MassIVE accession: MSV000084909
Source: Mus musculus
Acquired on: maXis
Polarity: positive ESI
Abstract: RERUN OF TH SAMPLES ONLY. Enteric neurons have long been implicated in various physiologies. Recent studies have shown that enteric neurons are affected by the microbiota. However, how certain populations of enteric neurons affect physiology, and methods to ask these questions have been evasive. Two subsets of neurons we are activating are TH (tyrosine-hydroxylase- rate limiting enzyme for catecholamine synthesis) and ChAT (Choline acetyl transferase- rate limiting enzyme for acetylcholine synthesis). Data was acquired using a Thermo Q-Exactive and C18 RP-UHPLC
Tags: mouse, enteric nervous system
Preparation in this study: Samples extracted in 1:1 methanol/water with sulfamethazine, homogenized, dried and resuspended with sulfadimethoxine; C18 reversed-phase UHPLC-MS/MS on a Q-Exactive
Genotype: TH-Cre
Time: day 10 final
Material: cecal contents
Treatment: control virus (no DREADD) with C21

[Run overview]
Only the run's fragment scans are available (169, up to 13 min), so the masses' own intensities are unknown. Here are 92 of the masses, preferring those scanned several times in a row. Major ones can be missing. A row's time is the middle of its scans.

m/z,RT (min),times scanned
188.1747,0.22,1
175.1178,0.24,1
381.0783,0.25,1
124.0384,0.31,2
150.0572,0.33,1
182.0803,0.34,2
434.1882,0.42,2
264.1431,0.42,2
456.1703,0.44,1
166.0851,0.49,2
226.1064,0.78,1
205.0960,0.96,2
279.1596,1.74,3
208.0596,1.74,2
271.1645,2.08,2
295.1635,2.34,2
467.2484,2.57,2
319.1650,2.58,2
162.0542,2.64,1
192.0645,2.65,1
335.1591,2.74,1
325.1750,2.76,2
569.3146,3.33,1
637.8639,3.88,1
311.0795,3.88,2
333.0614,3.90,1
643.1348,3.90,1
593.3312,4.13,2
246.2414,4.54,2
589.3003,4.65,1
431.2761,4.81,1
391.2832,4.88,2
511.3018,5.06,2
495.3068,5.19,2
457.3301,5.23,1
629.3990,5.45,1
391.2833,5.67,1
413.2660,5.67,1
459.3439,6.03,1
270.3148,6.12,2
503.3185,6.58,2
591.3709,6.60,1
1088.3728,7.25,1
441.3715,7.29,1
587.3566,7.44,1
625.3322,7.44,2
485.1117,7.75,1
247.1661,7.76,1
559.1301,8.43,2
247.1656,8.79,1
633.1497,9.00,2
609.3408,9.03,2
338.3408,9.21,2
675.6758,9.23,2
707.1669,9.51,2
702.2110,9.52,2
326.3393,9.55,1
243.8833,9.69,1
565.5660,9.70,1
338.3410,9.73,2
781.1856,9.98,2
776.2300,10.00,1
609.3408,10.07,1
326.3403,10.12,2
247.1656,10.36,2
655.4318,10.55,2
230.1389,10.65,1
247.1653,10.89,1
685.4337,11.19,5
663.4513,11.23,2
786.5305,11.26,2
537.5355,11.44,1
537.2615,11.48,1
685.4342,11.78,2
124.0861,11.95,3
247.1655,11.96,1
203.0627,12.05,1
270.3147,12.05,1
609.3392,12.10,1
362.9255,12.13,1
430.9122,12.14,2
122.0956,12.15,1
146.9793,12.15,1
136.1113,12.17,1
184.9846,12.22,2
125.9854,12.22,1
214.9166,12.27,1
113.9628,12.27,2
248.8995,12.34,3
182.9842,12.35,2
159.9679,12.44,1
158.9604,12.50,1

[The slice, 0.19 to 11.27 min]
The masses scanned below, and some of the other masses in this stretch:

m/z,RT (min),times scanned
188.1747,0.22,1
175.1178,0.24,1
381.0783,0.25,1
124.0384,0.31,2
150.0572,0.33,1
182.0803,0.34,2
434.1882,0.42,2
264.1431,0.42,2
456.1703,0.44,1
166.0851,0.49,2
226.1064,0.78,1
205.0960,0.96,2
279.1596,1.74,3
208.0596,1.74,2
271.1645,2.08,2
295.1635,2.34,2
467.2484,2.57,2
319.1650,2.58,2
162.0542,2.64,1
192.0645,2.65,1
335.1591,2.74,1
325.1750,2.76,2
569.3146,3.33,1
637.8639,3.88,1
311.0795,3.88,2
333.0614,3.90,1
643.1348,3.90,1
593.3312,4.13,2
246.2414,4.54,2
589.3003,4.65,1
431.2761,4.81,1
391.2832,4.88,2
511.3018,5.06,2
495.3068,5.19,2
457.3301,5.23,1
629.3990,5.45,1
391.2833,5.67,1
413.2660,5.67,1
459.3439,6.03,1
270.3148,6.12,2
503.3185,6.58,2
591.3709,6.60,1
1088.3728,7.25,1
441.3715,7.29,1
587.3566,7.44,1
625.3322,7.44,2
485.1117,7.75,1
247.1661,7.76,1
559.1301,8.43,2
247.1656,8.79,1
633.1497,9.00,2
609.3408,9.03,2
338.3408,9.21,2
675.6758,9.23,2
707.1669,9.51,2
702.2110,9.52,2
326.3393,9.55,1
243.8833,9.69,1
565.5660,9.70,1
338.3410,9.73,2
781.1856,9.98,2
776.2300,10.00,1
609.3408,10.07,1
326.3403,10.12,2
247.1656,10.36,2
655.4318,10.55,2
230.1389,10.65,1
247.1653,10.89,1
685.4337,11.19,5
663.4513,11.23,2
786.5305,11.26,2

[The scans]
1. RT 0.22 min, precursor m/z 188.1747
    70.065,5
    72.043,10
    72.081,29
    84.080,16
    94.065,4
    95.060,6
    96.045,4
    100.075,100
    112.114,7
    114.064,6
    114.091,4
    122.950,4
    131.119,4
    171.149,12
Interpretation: Level 3: C9H21N3O | [M+H]+ | N1-Acetylspermidine or isomer | CC(=O)NCCCNCCCCN.
Peak assignments: 70.065 C4H8N+; 72.043 C3H6NO+; 72.081 C4H10N+; 84.080 C5H10N+; 100.075 C5H10NO+ (C4H12N2 lost); 114.091 C6H12NO+ (C3H10N2 lost)

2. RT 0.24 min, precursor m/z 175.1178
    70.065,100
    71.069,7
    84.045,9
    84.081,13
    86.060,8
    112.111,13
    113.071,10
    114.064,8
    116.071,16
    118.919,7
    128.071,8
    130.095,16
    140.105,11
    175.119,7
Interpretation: Likely Arginine, NC(N)=NCCCC(N)C(=O)O (C6H14N4O2, [M+H]+).
Ranked candidates for C6H14N4O2 [M+H]+: Arginine, NC(N)=NCCCC(N)C(=O)O (0.70); something else (0.30)
Peak assignments: 70.065 C4H8N+; 84.045 C4H6NO+ (C2H9N3O lost); 84.081 C5H10N+ (CH5N3O2 lost); 86.060 C4H8NO+ (C2H7N3O lost); 113.071 C5H9N2O+ (CH6N2O lost); 116.071 C5H10NO2+ (CH5N3 lost); 175.119 C6H15N4O2+ (precursor)

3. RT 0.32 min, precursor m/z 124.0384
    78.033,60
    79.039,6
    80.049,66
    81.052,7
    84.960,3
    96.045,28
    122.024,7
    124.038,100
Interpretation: Likely nicotinic acid, O=C(O)c1cccnc1 (C6H5NO2, [M+H]+).
Ranked candidates for C6H5NO2 [M+H]+: nicotinic acid, O=C(O)c1cccnc1 (0.89); something else (0.11)
Peak assignments: 78.033 C5H4N+ (CH2O2 lost); 80.049 C5H6N+ (CO2 lost); 96.045 C5H6NO+ (CO lost); 124.038 C6H6NO2+ (precursor)

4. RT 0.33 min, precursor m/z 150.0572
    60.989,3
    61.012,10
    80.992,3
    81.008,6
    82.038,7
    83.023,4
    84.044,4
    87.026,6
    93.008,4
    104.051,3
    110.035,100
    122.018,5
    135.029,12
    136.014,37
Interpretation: Ion formula probably C5H12NO2S+. Some main peaks are unassigned, so the spectrum may be mixed.

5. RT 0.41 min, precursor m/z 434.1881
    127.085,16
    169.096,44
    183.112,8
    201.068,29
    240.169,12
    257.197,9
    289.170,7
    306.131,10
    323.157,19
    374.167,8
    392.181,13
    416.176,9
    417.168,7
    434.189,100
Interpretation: Ion C17H32N5O4S2+, likely [M+H]+ of C17H31N5O4S2; structure open. A better scan would help confirm this.
Peak assignments: 127.085 C6H11N2O+; 169.096 C8H13N2O2+; 183.112 C9H15N2O2+; 240.169 C12H22N3O2+; 416.176 C17H30N5O3S2+ (H2O lost); 434.189 C17H32N5O4S2+ (precursor)

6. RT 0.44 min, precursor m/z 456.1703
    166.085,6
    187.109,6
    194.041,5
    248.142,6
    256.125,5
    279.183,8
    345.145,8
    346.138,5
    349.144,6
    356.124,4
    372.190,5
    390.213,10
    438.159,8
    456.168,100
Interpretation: Comes out with scan 5, and the two masses fit one molecule, C17H31N5O4S2, as [M+H]+ there and [M+Na]+ here. The ion is then C17H31N5NaO4S2+.
Peak assignments: 166.085 C9H12NO2+; 187.109 C11H16NaO+; 248.142 C10H22N3O2S+; 279.183 C11H27N4O2S+; 346.138 C16H25N3NaS2+; 438.159 C17H29N5NaO3S2+ (H2O lost); 456.168 C17H31N5NaO4S2+ (precursor)

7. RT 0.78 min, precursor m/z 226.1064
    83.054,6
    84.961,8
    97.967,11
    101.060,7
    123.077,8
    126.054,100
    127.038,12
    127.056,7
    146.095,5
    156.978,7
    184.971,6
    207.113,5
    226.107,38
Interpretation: Ion formula probably C11H16NO4+.
Peak assignments: 101.060 C5H9O2+; 126.054 C6H8NO2+; 127.038 C6H7O3+ (C5H9NO lost); 146.095 C10H12N+ (CH4O4 lost); 226.107 C11H16NO4+ (precursor)

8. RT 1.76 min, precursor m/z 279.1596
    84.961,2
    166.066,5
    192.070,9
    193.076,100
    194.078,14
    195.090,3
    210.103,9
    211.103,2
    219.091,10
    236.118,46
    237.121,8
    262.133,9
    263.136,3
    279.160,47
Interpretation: Level 2: DREADD agonist 21 | C17H18N4 | [M+H]+ | N1CCN(C2=Nc3ccccc3Nc3ccccc32)CC1 Isomers are not excluded.
Peak assignments: 193.076 C13H9N2+ (C4H10N2 lost); 195.090 C13H11N2+ (C4H8N2 lost); 210.103 C13H12N3+ (C4H7N lost); 219.091 C15H11N2+ (C2H8N2 lost); 236.118 C15H14N3+ (C2H5N lost); 262.133 C17H16N3+ (NH3 lost); 279.160 C17H19N4+ (precursor)

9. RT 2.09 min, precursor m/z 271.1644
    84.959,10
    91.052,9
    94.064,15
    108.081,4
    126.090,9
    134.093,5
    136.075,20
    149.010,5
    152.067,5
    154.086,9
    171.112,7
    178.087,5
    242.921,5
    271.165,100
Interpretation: Ion C13H23N2O4+, likely [M+H]+ of C13H22N2O4; structure open. A better scan would help confirm this.
Peak assignments: 94.064 C6H8N+; 108.081 C7H10N+; 126.090 C7H12NO+; 136.075 C8H10NO+; 154.086 C8H12NO2+; 171.112 C8H15N2O2+; 271.165 C13H23N2O4+ (precursor)

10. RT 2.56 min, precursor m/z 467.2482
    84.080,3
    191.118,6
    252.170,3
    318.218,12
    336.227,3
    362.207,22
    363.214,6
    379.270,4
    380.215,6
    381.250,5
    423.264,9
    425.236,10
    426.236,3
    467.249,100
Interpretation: Ion formula probably C22H35N4O7+.
Ranked candidates for C22H34N4O7 [M+H]+: CC(=O)NC(CCCCN=c1ccn(CCCCC(NC(C)=O)C(=O)O)c(C)c1O)C(=O)O (0.23); something else (0.77)
Peak assignments: 84.080 C5H10N+; 191.118 C11H15N2O+; 252.170 C13H22N3O2+; 318.218 C20H30O3+•; 336.227 C18H30N3O3+; 379.270 C20H35N4O3+ (C2O4 lost); 380.215 C19H30N3O5+ (C3H5NO2 lost); 425.236 C20H33N4O6+ (C2H2O lost); 467.249 C22H35N4O7+ (precursor)

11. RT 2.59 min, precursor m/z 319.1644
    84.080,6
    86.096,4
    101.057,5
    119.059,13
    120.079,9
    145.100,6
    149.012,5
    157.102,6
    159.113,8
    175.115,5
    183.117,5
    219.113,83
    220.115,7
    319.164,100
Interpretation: Ion formula probably C17H23N2O4+. A better scan would help confirm this.

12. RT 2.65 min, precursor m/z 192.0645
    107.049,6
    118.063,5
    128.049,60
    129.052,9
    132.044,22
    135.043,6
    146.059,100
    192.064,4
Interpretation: Likely (2-oxo-2,3-dihydro-1H-indol-3-yl)acetic acid, O=C(O)CC1C(O)=Nc2ccccc21 (C10H9NO3, [M+H]+).
Ranked candidates for C10H9NO3 [M+H]+: (2-oxo-2,3-dihydro-1H-indol-3-yl)acetic acid, O=C(O)CC1C(O)=Nc2ccccc21 (0.88); something else (0.12)
Peak assignments: 107.049 C7H7O+ (C3H3NO2 lost); 128.049 C9H6N+ (CH2O2 + H2O lost); 132.044 C8H6NO+ (C2H4O2 lost); 135.043 C8H7O2+ (C2H3NO lost); 146.059 C9H8NO+ (CH2O2 lost); 192.064 C10H10NO3+ (precursor)

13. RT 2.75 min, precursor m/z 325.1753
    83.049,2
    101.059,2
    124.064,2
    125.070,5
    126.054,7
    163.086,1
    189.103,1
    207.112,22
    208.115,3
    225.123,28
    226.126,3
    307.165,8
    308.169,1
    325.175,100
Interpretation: Ion C16H25N2O5+, likely [M+H]+ of C16H24N2O5; structure open. A better scan would help confirm this.
Peak assignments: 83.049 C5H7O+; 101.059 C5H9O2+; 125.070 C6H9N2O+; 126.054 C6H8NO2+; 163.086 C9H11N2O+; 207.112 C11H15N2O2+; 225.123 C11H17N2O3+; 307.165 C16H23N2O4+ (H2O lost); 325.175 C16H25N2O5+ (precursor)

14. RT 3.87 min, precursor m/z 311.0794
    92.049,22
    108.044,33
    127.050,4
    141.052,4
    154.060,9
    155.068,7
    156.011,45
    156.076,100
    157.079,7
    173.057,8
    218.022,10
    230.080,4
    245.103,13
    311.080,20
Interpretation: Likely Sulfadimethoxine, COc1cc(NS(=O)(=O)c2ccc(N)cc2)nc(OC)n1 (C12H14N4O4S, [M+H]+). Likely class: Benzene and substituted derivatives.
Ranked candidates for C12H14N4O4S [M+H]+: Sulfadimethoxine, COc1cc(NS(=O)(=O)c2ccc(N)cc2)nc(OC)n1 (0.79); sulphamoprine, COc1cc(OC)nc(NS(=O)(=O)c2ccc(N)cc2)n1 (0.09); Sulfadoxine, COc1ncnc(NS(=O)(=O)c2ccc(N)cc2)c1OC (0.05); something else (0.07)
Peak assignments: 92.049 C6H6N+; 108.044 C6H6NO+; 154.060 C6H8N3O2+; 156.011 C6H6NO2S+; 156.076 C6H10N3O2+; 218.022 C6H8N3O4S+ (C6H7N lost); 245.103 C12H13N4O2+ (H2O2S lost); 311.080 C12H15N4O4S+ (precursor)

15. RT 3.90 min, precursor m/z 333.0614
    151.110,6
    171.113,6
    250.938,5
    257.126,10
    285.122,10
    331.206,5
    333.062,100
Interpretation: Comes out with scan 14, and together they fit one molecule, C12H14N4O4S, as [M+H]+ there and [M+Na]+ here. So this ion is probably C12H14N4NaO4S+.

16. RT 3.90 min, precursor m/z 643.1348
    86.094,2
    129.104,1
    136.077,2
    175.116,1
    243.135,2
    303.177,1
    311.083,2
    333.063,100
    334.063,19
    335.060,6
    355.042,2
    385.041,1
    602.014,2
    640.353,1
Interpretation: Appears at about the same time as scan 14, and the two masses fit one molecule, C12H14N4O4S, as [M+H]+ there and [2M+Na]+ here. So this ion is probably C24H28N8NaO8S2+.

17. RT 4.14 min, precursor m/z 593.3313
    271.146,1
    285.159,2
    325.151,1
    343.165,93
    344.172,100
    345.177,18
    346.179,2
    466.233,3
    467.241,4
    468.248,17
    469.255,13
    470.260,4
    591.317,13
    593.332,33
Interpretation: Ion C33H45N4O6+, likely [M+H]+ of C33H44N4O6; structure open.
Ranked candidates for C33H44N4O6 [M+H]+: CCC1=C(C)C(=O)NC1CC1=NC(=Cc2[nH]c(CC3NC(=O)C(CC)C3C)c(C)c2CCC(=O)O)C(CCC(=O)O)=C1C (in silico) (0.12); CCC=C(C)C(Cc1[nH]c(C=C2N=C(CC3NC(=O)C(C)=C3CC)C(C)=C2CCC(=O)O)c(CCC(=O)O)c1C)NC=O (0.04); something else (0.84)
Peak assignments: 343.165 C19H23N2O4+; 344.172 C22H22N3O+; 468.248 C26H34N3O5+; 593.332 C33H45N4O6+ (precursor)

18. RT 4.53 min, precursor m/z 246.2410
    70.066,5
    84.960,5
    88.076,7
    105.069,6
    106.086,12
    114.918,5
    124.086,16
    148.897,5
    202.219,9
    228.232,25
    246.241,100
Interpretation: The ion is C14H32NO2+. A better scan would help confirm this.

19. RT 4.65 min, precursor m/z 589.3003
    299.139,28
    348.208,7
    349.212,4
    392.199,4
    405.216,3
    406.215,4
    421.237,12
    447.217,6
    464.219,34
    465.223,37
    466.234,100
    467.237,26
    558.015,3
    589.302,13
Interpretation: Ion C33H41N4O6+, likely [M+H]+ of C33H40N4O6; structure open. Likely class: Tetrapyrroles and derivatives.
Ranked candidates for C33H40N4O6 [M+H]+: CC=C1C(=CC2=NC(=Cc3[nH]c(CC4NC(=O)C(CC)=C4C)c(C)c3CCC(=O)O)C(CCC(=O)O)=C2C)NC(=O)C1C (in silico) (0.12); something else (0.88)
Peak assignments: 299.139 C20H17N3+•; 392.199 C28H26NO+; 406.215 C29H28NO+; 464.219 C31H30NO3+; 466.234 C31H32NO3+; 589.302 C33H41N4O6+ (precursor)

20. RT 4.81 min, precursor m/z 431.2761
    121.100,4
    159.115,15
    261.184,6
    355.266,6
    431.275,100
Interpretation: Ion formula probably C24H40NaO5+.
Peak assignments: 121.100 C9H13+; 261.184 C17H25O2+; 431.275 C24H40NaO5+ (precursor)

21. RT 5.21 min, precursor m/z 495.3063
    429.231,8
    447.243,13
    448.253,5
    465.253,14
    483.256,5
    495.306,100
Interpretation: The ion is C29H44NaO5+. This ion alone may not settle the call.

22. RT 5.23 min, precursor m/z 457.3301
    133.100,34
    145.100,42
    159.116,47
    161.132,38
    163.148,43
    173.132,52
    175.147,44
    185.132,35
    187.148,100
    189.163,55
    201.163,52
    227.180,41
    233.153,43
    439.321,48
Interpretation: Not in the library, but it fragments like a known compound (C=C(C)C1CCC2(C(=O)O)CCC3(C)C(CCC4C5(C)CCC(=O)C(C)(C)C5C(O)CC43C)C12) offset by -14.0157 = -CH2. So [M+H]+ of C29H44O4. Treat the relationship as a lead only.
Peak assignments: 133.100 C10H13+; 145.100 C11H13+; 159.116 C12H15+; 161.132 C12H17+; 173.132 C13H17+; 175.147 C13H19+; 185.132 C14H17+; 187.148 C14H19+; 189.163 C14H21+; 201.163 C15H21+

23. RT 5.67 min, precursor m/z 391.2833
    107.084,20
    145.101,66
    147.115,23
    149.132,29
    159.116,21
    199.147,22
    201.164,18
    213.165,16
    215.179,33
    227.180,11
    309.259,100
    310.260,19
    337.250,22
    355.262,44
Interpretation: Putatively 12-Ketolithocholic acid (C24H38O4, [M+H]+): CC(CCC(=O)O)C1CCC2C3CCC4CC(O)CCC4(C)C3CC(=O)C12C Regioisomers cannot be ruled out by MS2.
Peak assignments: 107.084 C8H11+; 145.101 C11H13+; 147.115 C11H15+; 149.132 C11H17+; 159.116 C12H15+; 199.147 C15H19+; 201.164 C15H21+; 215.179 C16H23+; 337.250 C24H33O+ (3 H2O lost); 355.262 C24H35O2+ (2 H2O lost)

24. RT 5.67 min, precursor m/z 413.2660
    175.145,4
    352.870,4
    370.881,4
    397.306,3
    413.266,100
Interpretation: Elutes with scan 23, and together they fit one molecule, C24H38O4, as [M+H]+ there and [M+Na]+ here. The ion is then C24H38NaO4+.

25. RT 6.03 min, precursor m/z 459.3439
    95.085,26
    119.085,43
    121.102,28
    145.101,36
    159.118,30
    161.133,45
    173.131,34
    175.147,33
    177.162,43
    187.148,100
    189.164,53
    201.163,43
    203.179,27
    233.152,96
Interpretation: Ion C29H47O4+, likely [M+H]+ of C29H46O4; structure open. Likely class: Prenol lipids.
Peak assignments: 95.085 C7H11+; 119.085 C9H11+; 145.101 C11H13+; 173.131 C13H17+; 175.147 C13H19+; 177.162 C13H21+; 201.163 C15H21+; 203.179 C15H23+; 233.152 C15H21O2+

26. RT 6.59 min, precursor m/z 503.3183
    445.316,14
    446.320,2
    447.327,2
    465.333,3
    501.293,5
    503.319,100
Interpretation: Ion formula probably C24H48NaO9+.
Ranked candidates for C24H48O9 [M+Na]+: CCCCCCCCCCOCCOCCOCCOCCOCCOCCOCC(=O)O (0.43); something else (0.57)
Peak assignments: 445.316 C24H45O7+; 503.319 C24H48NaO9+ (precursor)

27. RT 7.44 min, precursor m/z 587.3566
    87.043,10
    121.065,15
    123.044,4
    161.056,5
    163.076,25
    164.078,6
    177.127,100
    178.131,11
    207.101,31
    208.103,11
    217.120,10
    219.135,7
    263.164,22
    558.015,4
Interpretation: [M+H]+ of C34H50O8; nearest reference Cc1cc(CCC(=O)OCCOCCOCCOC(=O)CCc2cc(C)c(O)c(C(C)(C)C)c2)cc(C(C)(C)C)c1O, or a close isomer.
Peak assignments: 87.043 C4H7O2+; 121.065 C8H9O+; 177.127 C12H17O+; 207.101 C12H15O3+; 263.164 C16H23O3+

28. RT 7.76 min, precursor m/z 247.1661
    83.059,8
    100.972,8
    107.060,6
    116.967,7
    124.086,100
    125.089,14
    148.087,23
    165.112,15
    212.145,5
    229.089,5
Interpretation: Ion formula probably C12H19N6+.
Peak assignments: 107.060 C6H7N2+; 124.086 C6H10N3+; 148.087 C8H10N3+ (C4H9N3 lost); 165.112 C8H13N4+ (C4H6N2 lost)

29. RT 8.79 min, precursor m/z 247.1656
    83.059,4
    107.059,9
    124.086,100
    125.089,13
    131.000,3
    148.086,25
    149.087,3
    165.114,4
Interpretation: Ion formula probably C12H19N6+.
Peak assignments: 107.059 C6H7N2+; 124.086 C6H10N3+; 148.086 C8H10N3+ (C4H9N3 lost)

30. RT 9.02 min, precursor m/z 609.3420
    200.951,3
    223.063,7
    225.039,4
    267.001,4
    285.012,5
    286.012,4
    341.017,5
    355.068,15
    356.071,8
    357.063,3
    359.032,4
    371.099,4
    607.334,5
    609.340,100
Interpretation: Likely siloxane background ion.

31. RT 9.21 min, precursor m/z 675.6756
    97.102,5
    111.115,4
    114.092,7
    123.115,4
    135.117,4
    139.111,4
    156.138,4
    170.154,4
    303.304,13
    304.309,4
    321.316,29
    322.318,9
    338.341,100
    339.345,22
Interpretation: The ion is C44H87N2O2+. A better scan would help confirm this.
Peak assignments: 97.102 C7H13+; 111.115 C8H15+; 135.117 C10H15+; 303.304 C22H39+; 338.341 C22H44NO+

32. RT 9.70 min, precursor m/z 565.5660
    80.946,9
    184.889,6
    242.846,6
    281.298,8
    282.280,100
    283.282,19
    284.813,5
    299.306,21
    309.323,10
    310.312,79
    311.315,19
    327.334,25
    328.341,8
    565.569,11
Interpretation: Ion formula probably C36H73N2O2+. This spectrum alone may not be enough to confirm it.

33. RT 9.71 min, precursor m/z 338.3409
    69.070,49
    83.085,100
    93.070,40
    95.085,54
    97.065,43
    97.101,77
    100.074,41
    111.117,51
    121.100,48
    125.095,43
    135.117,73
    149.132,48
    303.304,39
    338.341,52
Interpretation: Ion C22H44NO+, likely [M+H]+ of C22H43NO; structure open.
Peak assignments: 69.070 C5H9+; 83.085 C6H11+; 93.070 C7H9+; 95.085 C7H11+; 97.065 C6H9O+; 97.101 C7H13+; 100.074 C5H10NO+; 111.117 C8H15+; 121.100 C9H13+; 125.095 C8H13O+; 135.117 C10H15+; 149.132 C11H17+; 303.304 C22H39+ (H2O + NH3 lost); 338.341 C22H44NO+ (precursor)

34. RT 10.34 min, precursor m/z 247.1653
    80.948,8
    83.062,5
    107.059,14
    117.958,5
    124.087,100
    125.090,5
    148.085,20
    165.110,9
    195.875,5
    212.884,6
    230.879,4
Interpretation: Ion formula probably C12H19N6+. A better scan would help confirm this.
Peak assignments: 124.087 C6H10N3+

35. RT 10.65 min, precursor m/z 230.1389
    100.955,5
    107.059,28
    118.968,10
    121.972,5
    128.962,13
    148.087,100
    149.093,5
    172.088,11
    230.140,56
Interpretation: Ion formula probably C12H16N5+. This ion alone may not settle the call.
Peak assignments: 107.059 C6H7N2+; 148.087 C8H10N3+ (C4H6N2 lost); 230.140 C12H16N5+ (precursor)

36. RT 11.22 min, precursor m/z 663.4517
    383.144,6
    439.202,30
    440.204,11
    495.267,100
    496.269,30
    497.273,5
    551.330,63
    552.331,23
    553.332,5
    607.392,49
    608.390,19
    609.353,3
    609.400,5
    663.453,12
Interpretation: The ion is C42H64O4P+. A better scan would help confirm this.

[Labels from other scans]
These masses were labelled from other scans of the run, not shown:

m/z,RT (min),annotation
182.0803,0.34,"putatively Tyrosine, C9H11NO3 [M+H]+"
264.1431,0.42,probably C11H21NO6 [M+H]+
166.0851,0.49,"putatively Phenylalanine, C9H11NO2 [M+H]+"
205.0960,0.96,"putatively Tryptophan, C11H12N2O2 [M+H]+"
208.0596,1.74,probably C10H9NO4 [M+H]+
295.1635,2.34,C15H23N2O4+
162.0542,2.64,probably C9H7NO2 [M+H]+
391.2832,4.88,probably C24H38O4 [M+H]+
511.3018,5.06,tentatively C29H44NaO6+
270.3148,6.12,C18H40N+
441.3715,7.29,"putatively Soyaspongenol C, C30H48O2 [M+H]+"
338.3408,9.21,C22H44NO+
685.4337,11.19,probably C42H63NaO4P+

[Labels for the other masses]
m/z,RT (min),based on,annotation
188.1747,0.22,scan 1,"tentatively N1-Acetylspermidine or an isomer, C9H21N3O [M+H]+"
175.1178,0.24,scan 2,"likely Arginine, C6H14N4O2 [M+H]+"
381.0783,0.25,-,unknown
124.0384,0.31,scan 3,"likely nicotinic acid, C6H5NO2 [M+H]+"
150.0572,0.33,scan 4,tentatively C5H12NO2S+ (the spectrum may be mixed)
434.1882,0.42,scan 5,probably C17H31N5O4S2 [M+H]+
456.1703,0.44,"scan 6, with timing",probably [M+Na]+ of the molecule that gives 434.1882 (C17H31N5O4S2)
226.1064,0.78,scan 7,tentatively C11H16NO4+
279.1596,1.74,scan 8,"putatively DREADD agonist 21, C17H18N4 [M+H]+"
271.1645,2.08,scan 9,probably C13H22N2O4 [M+H]+
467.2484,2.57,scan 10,tentatively C22H35N4O7+
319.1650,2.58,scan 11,tentatively C17H23N2O4+
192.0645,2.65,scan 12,"likely (2-oxo-2,3-dihydro-1H-indol-3-yl)acetic acid, C10H9NO3 [M+H]+"
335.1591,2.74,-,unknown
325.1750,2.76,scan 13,probably C16H24N2O5 [M+H]+
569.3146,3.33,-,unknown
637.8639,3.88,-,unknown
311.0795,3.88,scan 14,"likely Sulfadimethoxine, C12H14N4O4S [M+H]+, often an added standard"
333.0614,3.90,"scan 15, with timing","probably [M+Na]+ of the molecule that gives 311.0795 (likely Sulfadimethoxine), often an added standard"
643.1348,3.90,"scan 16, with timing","probably [2M+Na]+ of the molecule that gives 311.0795 (likely Sulfadimethoxine), often an added standard"
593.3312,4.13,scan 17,probably C33H44N4O6 [M+H]+
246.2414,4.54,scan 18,probably C14H32NO2+
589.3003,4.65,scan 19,probably C33H40N4O6 [M+H]+
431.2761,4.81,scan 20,tentatively C24H40NaO5+
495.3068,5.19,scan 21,probably C29H44NaO5+
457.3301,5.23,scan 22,probably C29H44O4 [M+H]+
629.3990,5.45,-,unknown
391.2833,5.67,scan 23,"putatively 12-Ketolithocholic acid, C24H38O4 [M+H]+"
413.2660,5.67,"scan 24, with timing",probably [M+Na]+ of the molecule that gives 391.2833 (putatively 12-Ketolithocholic acid)
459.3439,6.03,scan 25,probably C29H46O4 [M+H]+
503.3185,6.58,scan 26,tentatively C24H48NaO9+
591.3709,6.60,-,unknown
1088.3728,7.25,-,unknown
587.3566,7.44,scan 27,"tentatively Cc1cc(CCC(=O)OCCOCCOCCOC(=O)CCc2cc(C)c(O)c(C(C)(C)C)c2)cc(C(C)(C)C)c1O or an isomer, C34H50O8 [M+H]+, usually a lab contaminant"
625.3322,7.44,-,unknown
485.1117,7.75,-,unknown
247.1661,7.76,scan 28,tentatively C12H19N6+
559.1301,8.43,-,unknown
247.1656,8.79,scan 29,tentatively C12H19N6+
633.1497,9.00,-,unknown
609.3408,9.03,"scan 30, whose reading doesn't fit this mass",unknown
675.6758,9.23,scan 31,probably C44H87N2O2+
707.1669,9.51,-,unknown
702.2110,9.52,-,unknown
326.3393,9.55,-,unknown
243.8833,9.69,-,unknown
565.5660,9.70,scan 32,tentatively C36H73N2O2+
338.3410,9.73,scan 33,probably C22H43NO [M+H]+
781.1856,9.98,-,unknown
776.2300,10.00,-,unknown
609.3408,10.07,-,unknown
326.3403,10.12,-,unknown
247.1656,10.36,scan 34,tentatively C12H19N6+
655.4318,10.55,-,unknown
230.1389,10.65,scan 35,tentatively C12H16N5+
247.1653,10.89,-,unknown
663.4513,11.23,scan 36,probably C42H64O4P+
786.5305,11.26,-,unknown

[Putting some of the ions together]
- At 0.42 min, 2 masses probably come from one molecule, C17H31N5O4S2: 434.1882 [M+H]+ and 456.1703 [M+Na]+.
- At 3.88 min, 3 masses probably come from one molecule, likely Sulfadimethoxine (C12H14N4O4S), often an added standard: 311.0795 [M+H]+, 333.0614 [M+Na]+ and 643.1348 [2M+Na]+.
- At 5.67 min, 2 masses probably come from one molecule, putatively 12-Ketolithocholic acid (C24H38O4): 391.2833 [M+H]+ and 413.2660 [M+Na]+.